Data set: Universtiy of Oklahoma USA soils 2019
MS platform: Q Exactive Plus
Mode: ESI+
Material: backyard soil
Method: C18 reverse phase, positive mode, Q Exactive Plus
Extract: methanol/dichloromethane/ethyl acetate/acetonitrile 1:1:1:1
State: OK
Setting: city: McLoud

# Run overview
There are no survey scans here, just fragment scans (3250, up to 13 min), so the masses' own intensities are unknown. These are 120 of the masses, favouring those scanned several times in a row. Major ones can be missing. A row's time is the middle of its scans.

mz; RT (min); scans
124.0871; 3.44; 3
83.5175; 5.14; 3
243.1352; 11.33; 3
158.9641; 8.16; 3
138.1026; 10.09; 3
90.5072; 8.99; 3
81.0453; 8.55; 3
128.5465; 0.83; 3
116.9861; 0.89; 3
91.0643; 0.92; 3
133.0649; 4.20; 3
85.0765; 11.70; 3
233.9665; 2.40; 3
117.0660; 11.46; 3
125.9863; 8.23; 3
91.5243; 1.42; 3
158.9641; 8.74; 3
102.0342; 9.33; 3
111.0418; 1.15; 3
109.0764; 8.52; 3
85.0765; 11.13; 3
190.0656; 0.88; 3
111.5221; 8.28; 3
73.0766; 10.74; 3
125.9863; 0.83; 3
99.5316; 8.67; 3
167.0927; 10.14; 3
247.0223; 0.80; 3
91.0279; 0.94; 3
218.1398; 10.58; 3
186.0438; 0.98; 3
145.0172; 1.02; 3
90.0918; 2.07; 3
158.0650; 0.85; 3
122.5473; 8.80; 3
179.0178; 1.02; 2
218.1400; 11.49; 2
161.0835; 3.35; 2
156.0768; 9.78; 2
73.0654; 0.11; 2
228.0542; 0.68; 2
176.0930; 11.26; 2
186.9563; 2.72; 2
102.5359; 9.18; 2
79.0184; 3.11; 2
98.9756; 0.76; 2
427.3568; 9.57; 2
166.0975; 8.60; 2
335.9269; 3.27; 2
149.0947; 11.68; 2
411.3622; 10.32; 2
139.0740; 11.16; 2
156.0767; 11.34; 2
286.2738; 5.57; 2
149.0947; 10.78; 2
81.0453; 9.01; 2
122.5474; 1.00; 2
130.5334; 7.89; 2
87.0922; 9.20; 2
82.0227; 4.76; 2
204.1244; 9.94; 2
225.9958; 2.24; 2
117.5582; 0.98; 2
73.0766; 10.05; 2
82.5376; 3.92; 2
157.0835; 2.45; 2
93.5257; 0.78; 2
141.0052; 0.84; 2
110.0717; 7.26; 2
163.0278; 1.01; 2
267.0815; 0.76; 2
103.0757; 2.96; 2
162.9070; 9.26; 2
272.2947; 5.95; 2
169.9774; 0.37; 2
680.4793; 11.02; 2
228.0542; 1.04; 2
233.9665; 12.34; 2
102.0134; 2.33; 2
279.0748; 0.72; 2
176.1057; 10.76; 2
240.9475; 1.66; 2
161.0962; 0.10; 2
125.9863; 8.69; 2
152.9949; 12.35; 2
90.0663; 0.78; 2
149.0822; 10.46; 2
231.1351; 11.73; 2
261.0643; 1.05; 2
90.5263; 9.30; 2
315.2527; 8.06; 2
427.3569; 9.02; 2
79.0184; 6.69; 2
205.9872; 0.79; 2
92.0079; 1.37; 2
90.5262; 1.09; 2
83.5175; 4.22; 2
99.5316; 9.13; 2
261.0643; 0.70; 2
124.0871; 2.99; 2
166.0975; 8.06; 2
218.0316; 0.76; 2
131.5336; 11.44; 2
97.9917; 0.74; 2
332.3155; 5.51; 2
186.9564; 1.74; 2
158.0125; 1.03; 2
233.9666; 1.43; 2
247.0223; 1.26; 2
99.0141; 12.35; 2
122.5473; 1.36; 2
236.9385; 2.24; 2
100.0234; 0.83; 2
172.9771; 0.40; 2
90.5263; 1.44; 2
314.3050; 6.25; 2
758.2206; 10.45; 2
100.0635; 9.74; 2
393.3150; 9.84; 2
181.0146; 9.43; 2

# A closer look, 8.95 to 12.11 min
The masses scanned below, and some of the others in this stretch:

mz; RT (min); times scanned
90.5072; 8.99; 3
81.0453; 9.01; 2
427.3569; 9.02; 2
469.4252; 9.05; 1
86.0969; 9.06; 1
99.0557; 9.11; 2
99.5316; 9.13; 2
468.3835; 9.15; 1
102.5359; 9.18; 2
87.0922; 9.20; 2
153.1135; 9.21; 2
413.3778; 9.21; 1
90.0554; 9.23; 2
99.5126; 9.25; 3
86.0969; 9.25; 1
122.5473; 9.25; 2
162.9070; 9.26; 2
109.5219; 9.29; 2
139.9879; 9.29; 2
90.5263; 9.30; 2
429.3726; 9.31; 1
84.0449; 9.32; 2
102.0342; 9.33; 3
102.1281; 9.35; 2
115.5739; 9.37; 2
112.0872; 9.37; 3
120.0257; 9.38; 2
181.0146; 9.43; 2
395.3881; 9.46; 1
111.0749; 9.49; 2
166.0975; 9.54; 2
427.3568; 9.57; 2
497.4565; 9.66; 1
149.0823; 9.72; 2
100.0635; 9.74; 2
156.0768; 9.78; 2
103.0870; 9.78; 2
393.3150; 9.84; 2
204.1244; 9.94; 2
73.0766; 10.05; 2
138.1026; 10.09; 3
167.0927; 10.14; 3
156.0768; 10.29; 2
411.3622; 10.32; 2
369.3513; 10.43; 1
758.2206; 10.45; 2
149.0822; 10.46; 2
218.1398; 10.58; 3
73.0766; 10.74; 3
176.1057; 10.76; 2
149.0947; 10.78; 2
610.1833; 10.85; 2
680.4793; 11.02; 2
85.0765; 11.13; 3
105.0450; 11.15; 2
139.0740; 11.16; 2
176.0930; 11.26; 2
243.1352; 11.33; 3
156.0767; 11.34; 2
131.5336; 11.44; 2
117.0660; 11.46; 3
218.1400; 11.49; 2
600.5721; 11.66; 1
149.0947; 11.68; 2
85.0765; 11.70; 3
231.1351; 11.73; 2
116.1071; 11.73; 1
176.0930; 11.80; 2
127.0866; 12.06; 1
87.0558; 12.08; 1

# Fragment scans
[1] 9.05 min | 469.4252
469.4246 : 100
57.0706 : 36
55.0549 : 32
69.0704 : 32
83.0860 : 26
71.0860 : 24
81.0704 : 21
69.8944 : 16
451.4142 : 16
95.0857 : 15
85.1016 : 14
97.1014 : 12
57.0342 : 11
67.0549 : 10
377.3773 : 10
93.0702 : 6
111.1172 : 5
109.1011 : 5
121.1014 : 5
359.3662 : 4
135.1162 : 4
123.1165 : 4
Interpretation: Ion formula C29H57O4+; adduct and structure open. Class: Glycerolipids.
Assigned peaks:
469.4246 = C29H57O4+ (precursor)
451.4142 = C29H55O3+ loss of H2O
377.3773 = C26H49O+ loss of C3H8O3
359.3662 = C26H47+
135.1162 = C10H15+
123.1165 = C9H15+
121.1014 = C9H13+
111.1172 = C8H15+
109.1011 = C8H13+
97.1014 = C7H13+
95.0857 = C7H11+
93.0702 = C7H9+
85.1016 = C6H13+
83.0860 = C6H11+
81.0704 = C6H9+
71.0860 = C5H11+
69.0704 = C5H9+
67.0549 = C5H7+
57.0706 = C4H9+
57.0342 = C3H5O+
55.0549 = C4H7+

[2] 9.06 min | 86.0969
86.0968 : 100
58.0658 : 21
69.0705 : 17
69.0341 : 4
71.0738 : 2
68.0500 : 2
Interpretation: Likely formula C5H11N ([M+H]+, ion C5H12N+).
Structure candidates for C5H11N [M+H]+, most likely first:
20% Piperidine, C1CCNCC1
10% 3-methylbutan-1-imine, CC(C)CC=N
4% 2-methylbutan-1-imine, CCC(C)C=N
66% other
Assigned peaks:
86.0968 = C5H12N+ (precursor)
69.0705 = C5H9+ loss of NH3
58.0658 = C3H8N+ loss of C2H4

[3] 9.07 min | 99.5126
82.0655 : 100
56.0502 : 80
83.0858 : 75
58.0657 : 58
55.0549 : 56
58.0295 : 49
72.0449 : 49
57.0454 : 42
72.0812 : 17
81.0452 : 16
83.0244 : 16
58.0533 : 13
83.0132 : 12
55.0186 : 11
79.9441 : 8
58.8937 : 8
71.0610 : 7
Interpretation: Unknown.

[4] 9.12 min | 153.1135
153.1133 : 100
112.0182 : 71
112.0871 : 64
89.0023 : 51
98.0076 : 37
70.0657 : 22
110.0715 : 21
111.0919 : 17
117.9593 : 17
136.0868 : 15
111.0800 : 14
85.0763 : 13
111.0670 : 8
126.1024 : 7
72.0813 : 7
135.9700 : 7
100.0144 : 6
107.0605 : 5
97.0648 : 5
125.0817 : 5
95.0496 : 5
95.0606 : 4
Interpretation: Ion formula C7H13N4+; adduct and structure open.

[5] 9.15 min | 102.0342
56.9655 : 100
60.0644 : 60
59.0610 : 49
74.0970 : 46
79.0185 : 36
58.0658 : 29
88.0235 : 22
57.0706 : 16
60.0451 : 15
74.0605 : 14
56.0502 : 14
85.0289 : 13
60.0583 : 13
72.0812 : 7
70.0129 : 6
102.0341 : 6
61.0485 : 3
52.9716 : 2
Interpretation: Unknown.

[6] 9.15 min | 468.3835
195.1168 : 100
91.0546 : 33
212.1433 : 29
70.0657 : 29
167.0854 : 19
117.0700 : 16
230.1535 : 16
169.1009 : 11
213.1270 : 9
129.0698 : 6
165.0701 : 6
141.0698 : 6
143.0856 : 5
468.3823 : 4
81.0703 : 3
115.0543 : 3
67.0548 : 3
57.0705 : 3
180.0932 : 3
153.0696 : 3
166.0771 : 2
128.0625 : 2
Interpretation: Best ion formula, uncertain: C31H50NO2+.
Assigned peaks:
468.3823 = C31H50NO2+ (precursor)
230.1535 = C15H20NO+
213.1270 = C15H17O+
212.1433 = C15H18N+
195.1168 = C15H15+
169.1009 = C13H13+
167.0854 = C13H11+
165.0701 = C13H9+
143.0856 = C11H11+
141.0698 = C11H9+
129.0698 = C10H9+
117.0700 = C9H9+
91.0546 = C7H7+
70.0657 = C4H8N+

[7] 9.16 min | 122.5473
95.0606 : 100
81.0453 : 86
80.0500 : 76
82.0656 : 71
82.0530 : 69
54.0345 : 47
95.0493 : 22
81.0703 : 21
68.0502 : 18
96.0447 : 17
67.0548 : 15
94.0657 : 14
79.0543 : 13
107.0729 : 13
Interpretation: Not annotated.

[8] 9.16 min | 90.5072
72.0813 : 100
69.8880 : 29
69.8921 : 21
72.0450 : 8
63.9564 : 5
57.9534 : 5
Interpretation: No annotation.

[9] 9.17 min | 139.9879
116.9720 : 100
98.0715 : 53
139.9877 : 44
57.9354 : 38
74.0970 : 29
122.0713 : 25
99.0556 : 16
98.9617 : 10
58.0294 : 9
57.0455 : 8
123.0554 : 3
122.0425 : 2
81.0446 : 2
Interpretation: Unassigned.

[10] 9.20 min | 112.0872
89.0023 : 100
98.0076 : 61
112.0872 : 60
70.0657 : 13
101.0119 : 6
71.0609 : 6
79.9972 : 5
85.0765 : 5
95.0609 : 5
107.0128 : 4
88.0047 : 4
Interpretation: Likely formula C5H9N3 ([M+H]+, ion C5H10N3+). Much of the strong signal is not assigned to this ion.

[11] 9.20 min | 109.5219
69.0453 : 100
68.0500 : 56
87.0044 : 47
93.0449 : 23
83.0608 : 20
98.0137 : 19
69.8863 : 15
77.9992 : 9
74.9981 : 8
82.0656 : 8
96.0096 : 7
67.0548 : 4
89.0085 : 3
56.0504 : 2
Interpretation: Not annotated.

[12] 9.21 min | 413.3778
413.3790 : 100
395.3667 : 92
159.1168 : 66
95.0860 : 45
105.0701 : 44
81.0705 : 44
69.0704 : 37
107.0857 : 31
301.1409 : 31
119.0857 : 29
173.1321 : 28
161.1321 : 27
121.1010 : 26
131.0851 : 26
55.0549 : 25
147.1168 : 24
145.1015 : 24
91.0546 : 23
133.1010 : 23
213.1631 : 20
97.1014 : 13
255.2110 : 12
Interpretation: Ion formula C29H49O+; adduct and structure open. Class: Steroids and steroid derivatives.
Assigned peaks:
413.3790 = C29H49O+ (precursor)
395.3667 = C29H47+ loss of H2O
255.2110 = C19H27+ loss of C10H22O
173.1321 = C13H17+
161.1321 = C12H17+
159.1168 = C12H15+
147.1168 = C11H15+
145.1015 = C11H13+
133.1010 = C10H13+
131.0851 = C10H11+
121.1010 = C9H13+
119.0857 = C9H11+
107.0857 = C8H11+
105.0701 = C8H9+
97.1014 = C7H13+
95.0860 = C7H11+
91.0546 = C7H7+
81.0705 = C6H9+
69.0704 = C5H9+
55.0549 = C4H7+

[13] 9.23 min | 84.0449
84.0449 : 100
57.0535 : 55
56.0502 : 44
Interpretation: Ion formula C4H6NO+; adduct and structure open. Possibly formed in the source.

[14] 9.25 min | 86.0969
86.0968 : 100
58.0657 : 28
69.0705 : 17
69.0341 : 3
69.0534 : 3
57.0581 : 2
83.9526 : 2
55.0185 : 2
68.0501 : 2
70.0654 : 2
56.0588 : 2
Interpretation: Likely formula C5H11N ([M+H]+, ion C5H12N+).
Assigned peaks:
86.0968 = C5H12N+ (precursor)
70.0654 = C4H8N+ loss of CH4
69.0705 = C5H9+ loss of NH3
58.0657 = C3H8N+ loss of C2H4

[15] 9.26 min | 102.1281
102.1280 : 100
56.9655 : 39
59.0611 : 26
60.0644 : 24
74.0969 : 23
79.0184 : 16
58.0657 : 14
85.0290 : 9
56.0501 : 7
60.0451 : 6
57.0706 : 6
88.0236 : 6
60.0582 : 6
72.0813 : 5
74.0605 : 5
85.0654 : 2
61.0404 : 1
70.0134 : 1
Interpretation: Best ion formula, uncertain: C6H16N+.

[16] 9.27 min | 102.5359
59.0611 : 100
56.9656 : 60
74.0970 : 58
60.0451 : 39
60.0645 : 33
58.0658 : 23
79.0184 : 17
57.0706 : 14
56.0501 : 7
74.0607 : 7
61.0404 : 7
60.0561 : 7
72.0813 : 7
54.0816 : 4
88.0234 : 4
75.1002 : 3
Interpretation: No annotation.

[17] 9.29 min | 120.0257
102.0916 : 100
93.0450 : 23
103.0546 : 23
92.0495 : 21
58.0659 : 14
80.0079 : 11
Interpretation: Unknown.

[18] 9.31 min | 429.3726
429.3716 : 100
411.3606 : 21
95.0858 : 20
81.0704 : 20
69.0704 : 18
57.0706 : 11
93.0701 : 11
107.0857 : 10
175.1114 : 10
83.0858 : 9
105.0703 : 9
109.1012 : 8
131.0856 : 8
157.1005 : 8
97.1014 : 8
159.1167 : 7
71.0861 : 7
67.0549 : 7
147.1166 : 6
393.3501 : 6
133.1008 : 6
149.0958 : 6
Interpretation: Likely formula C29H48O2 ([M+H]+, ion C29H49O2+). Class: Steroids and steroid derivatives.
Structure candidates for C29H48O2 [M+H]+, most likely first:
46% CCC(CCC(C)C1CCC2C3C(=O)C=C4CC(O)CCC4(C)C3CCC12C)C(C)C
8% Stigmastane-3,6-dione, CCC(CCC(C)C1CCC2C3CC(=O)C4CC(=O)CCC4(C)C3CCC12C)C(C)C
4% CCC(CCC(C)C1CCC2C3C(C=O)=C4CC(O)CCC4(C)C3CCC12C)C(C)C
3% CCC(CCC(C)C1CCC2C3C(=O)C(=O)C4CCCCC4(C)C3CCC12C)C(C)C
39% other
Assigned peaks:
429.3716 = C29H49O2+ (precursor)
175.1114 = C12H15O+
159.1167 = C12H15+
149.0958 = C10H13O+
147.1166 = C11H15+
133.1008 = C10H13+
131.0856 = C10H11+
109.1012 = C8H13+
107.0857 = C8H11+
105.0703 = C8H9+
97.1014 = C7H13+
95.0858 = C7H11+
93.0701 = C7H9+
83.0858 = C6H11+
81.0704 = C6H9+
71.0861 = C5H11+
69.0704 = C5H9+
67.0549 = C5H7+
57.0706 = C4H9+

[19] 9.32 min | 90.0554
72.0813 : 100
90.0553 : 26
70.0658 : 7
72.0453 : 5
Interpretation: Ion formula C3H8NO2+; adduct and structure open. Much of the strong signal is not assigned to this ion.

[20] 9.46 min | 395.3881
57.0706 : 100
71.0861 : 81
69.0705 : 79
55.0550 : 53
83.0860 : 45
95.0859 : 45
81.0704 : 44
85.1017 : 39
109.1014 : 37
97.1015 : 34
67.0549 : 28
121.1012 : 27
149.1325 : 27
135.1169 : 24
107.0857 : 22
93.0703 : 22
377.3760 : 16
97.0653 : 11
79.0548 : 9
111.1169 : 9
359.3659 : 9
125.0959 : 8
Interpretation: Ion formula C26H51O2+; adduct and structure open. Class: Fatty Acyls.
Assigned peaks:
149.1325 = C11H17+
135.1169 = C10H15+
125.0959 = C8H13O+
121.1012 = C9H13+
111.1169 = C8H15+
109.1014 = C8H13+
107.0857 = C8H11+
97.1015 = C7H13+
97.0653 = C6H9O+
95.0859 = C7H11+
93.0703 = C7H9+
85.1017 = C6H13+
83.0860 = C6H11+
81.0704 = C6H9+
79.0548 = C6H7+
71.0861 = C5H11+
69.0705 = C5H9+
67.0549 = C5H7+
57.0706 = C4H9+
55.0550 = C4H7+

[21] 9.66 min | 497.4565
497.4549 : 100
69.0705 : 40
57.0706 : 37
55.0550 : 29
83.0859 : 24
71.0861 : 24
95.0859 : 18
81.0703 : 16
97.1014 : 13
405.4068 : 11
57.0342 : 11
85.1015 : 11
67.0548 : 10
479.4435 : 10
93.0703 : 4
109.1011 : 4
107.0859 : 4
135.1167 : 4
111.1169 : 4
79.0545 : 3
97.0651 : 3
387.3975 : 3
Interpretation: Ion formula C31H61O4+; adduct and structure open.
Assigned peaks:
497.4549 = C31H61O4+ (precursor)
387.3975 = C28H51+
135.1167 = C10H15+
111.1169 = C8H15+
109.1011 = C8H13+
107.0859 = C8H11+
97.1014 = C7H13+
97.0651 = C6H9O+
95.0859 = C7H11+
93.0703 = C7H9+
85.1015 = C6H13+
83.0859 = C6H11+
81.0703 = C6H9+
79.0545 = C6H7+
71.0861 = C5H11+
69.0705 = C5H9+
67.0548 = C5H7+
57.0706 = C4H9+
57.0342 = C3H5O+
55.0550 = C4H7+

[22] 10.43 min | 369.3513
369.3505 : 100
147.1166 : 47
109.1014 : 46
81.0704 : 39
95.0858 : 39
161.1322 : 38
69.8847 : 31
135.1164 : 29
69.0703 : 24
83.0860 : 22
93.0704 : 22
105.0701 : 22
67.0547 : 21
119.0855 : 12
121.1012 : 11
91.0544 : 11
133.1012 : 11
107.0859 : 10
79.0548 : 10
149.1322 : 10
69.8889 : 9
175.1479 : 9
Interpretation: Ion formula C27H45+; adduct and structure open. Class: Steroids and steroid derivatives.
Assigned peaks:
369.3505 = C27H45+ (precursor)
175.1479 = C13H19+ loss of C14H26
161.1322 = C12H17+
149.1322 = C11H17+
147.1166 = C11H15+
135.1164 = C10H15+
133.1012 = C10H13+
121.1012 = C9H13+
119.0855 = C9H11+
109.1014 = C8H13+
107.0859 = C8H11+
105.0701 = C8H9+
95.0858 = C7H11+
93.0704 = C7H9+
91.0544 = C7H7+
83.0860 = C6H11+
81.0704 = C6H9+
79.0548 = C6H7+
69.0703 = C5H9+
67.0547 = C5H7+

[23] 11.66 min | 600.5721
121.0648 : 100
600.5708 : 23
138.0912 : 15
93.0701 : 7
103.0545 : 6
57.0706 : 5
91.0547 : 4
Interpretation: Ion formula C40H74NO2+; adduct and structure open. Class: Phenols.
Assigned peaks:
600.5708 = C40H74NO2+ (precursor)
138.0912 = C8H12NO+
121.0648 = C8H9O+
103.0545 = C8H7+
93.0701 = C7H9+
91.0547 = C7H7+
57.0706 = C4H9+

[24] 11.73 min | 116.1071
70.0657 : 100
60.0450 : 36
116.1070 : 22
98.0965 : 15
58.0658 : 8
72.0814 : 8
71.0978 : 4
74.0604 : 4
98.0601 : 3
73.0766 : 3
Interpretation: Ion formula C6H14NO+; adduct and structure open.
Assigned peaks:
116.1070 = C6H14NO+ (precursor)
98.0965 = C6H12N+ loss of H2O
74.0604 = C3H8NO+ loss of C3H6
72.0814 = C4H10N+ loss of C2H4O
70.0657 = C4H8N+ loss of C2H6O
60.0450 = C2H6NO+ loss of C4H8
58.0658 = C3H8N+ loss of C3H6O

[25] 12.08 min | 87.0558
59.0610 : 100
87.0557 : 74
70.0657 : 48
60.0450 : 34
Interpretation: Likely formula C3H6N2O ([M+H]+, ion C3H7N2O+). Class: Carboxylic acids and derivatives.
Structure candidates for C3H6N2O [M+H]+, most likely first:
36% N-methanimidoyl-N-methylformamide, CN(C=N)C=O
7% 3-aminoazetidin-2-one, NC1CNC1=O
5% N-(methyliminomethyl)formamide, CN=CNC=O
52% other
Assigned peaks:
87.0557 = C3H7N2O+ (precursor)
60.0450 = C2H6NO+ loss of HCN
59.0610 = C2H7N2+ loss of CO

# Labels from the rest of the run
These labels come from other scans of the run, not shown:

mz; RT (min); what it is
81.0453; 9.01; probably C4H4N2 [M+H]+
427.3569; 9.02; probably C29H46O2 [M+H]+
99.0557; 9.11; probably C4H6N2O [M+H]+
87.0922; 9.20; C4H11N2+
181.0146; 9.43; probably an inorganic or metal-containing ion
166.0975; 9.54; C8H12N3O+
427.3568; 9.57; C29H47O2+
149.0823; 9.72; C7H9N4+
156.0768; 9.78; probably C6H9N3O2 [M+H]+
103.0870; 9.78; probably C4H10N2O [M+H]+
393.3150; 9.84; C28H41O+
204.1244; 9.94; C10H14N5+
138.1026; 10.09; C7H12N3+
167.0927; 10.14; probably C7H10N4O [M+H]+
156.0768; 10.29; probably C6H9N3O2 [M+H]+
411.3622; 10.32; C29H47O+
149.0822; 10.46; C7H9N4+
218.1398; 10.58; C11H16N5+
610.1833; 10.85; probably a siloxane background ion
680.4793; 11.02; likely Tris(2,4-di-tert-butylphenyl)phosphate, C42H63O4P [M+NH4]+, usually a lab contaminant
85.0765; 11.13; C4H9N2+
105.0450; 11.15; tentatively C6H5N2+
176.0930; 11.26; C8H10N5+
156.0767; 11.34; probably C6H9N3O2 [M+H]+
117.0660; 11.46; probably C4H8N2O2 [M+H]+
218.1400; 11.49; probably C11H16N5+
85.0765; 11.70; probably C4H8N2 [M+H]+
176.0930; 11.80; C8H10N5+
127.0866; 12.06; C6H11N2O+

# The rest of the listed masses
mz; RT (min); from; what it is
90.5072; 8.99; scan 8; unknown
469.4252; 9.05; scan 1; C29H57O4+
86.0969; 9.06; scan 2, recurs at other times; probably C5H11N [M+H]+ (perhaps background, or a peak's tail)
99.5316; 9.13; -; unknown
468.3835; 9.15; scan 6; tentatively C31H50NO2+
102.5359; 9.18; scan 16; unknown
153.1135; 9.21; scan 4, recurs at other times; probably C7H13N4+ (perhaps background, or a peak's tail)
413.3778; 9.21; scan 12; C29H49O+
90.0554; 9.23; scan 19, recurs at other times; probably C3H8NO2+ (the spectrum may be mixed) (perhaps background, or a peak's tail)
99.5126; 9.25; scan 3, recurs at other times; unknown (perhaps background, or a peak's tail)
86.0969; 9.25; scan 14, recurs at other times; probably C5H11N [M+H]+ (perhaps background, or a peak's tail)
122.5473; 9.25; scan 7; unknown
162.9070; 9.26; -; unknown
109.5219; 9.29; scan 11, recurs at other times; unknown (perhaps background, or a peak's tail)
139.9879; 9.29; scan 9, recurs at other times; unknown (perhaps background, or a peak's tail)
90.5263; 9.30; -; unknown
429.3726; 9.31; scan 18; probably C29H48O2 [M+H]+
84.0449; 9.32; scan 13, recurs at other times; probably C4H6NO+ (perhaps background, or a peak's tail)
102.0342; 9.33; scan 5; unknown
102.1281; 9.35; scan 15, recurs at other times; tentatively C6H16N+ (perhaps background, or a peak's tail)
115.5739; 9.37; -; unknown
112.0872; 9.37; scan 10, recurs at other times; probably C5H9N3 [M+H]+ (the spectrum may be mixed) (perhaps background, or a peak's tail)
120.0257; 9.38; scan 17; unknown
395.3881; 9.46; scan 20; C26H51O2+
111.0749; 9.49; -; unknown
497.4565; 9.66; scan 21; C31H61O4+
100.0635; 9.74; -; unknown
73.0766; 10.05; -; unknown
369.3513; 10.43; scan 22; C27H45+
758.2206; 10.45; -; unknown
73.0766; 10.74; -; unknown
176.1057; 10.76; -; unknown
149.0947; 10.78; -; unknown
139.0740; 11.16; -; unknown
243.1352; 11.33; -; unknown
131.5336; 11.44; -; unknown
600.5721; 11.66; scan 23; C40H74NO2+
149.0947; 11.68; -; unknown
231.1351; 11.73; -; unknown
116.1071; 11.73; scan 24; C6H14NO+
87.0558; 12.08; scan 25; probably C3H6N2O [M+H]+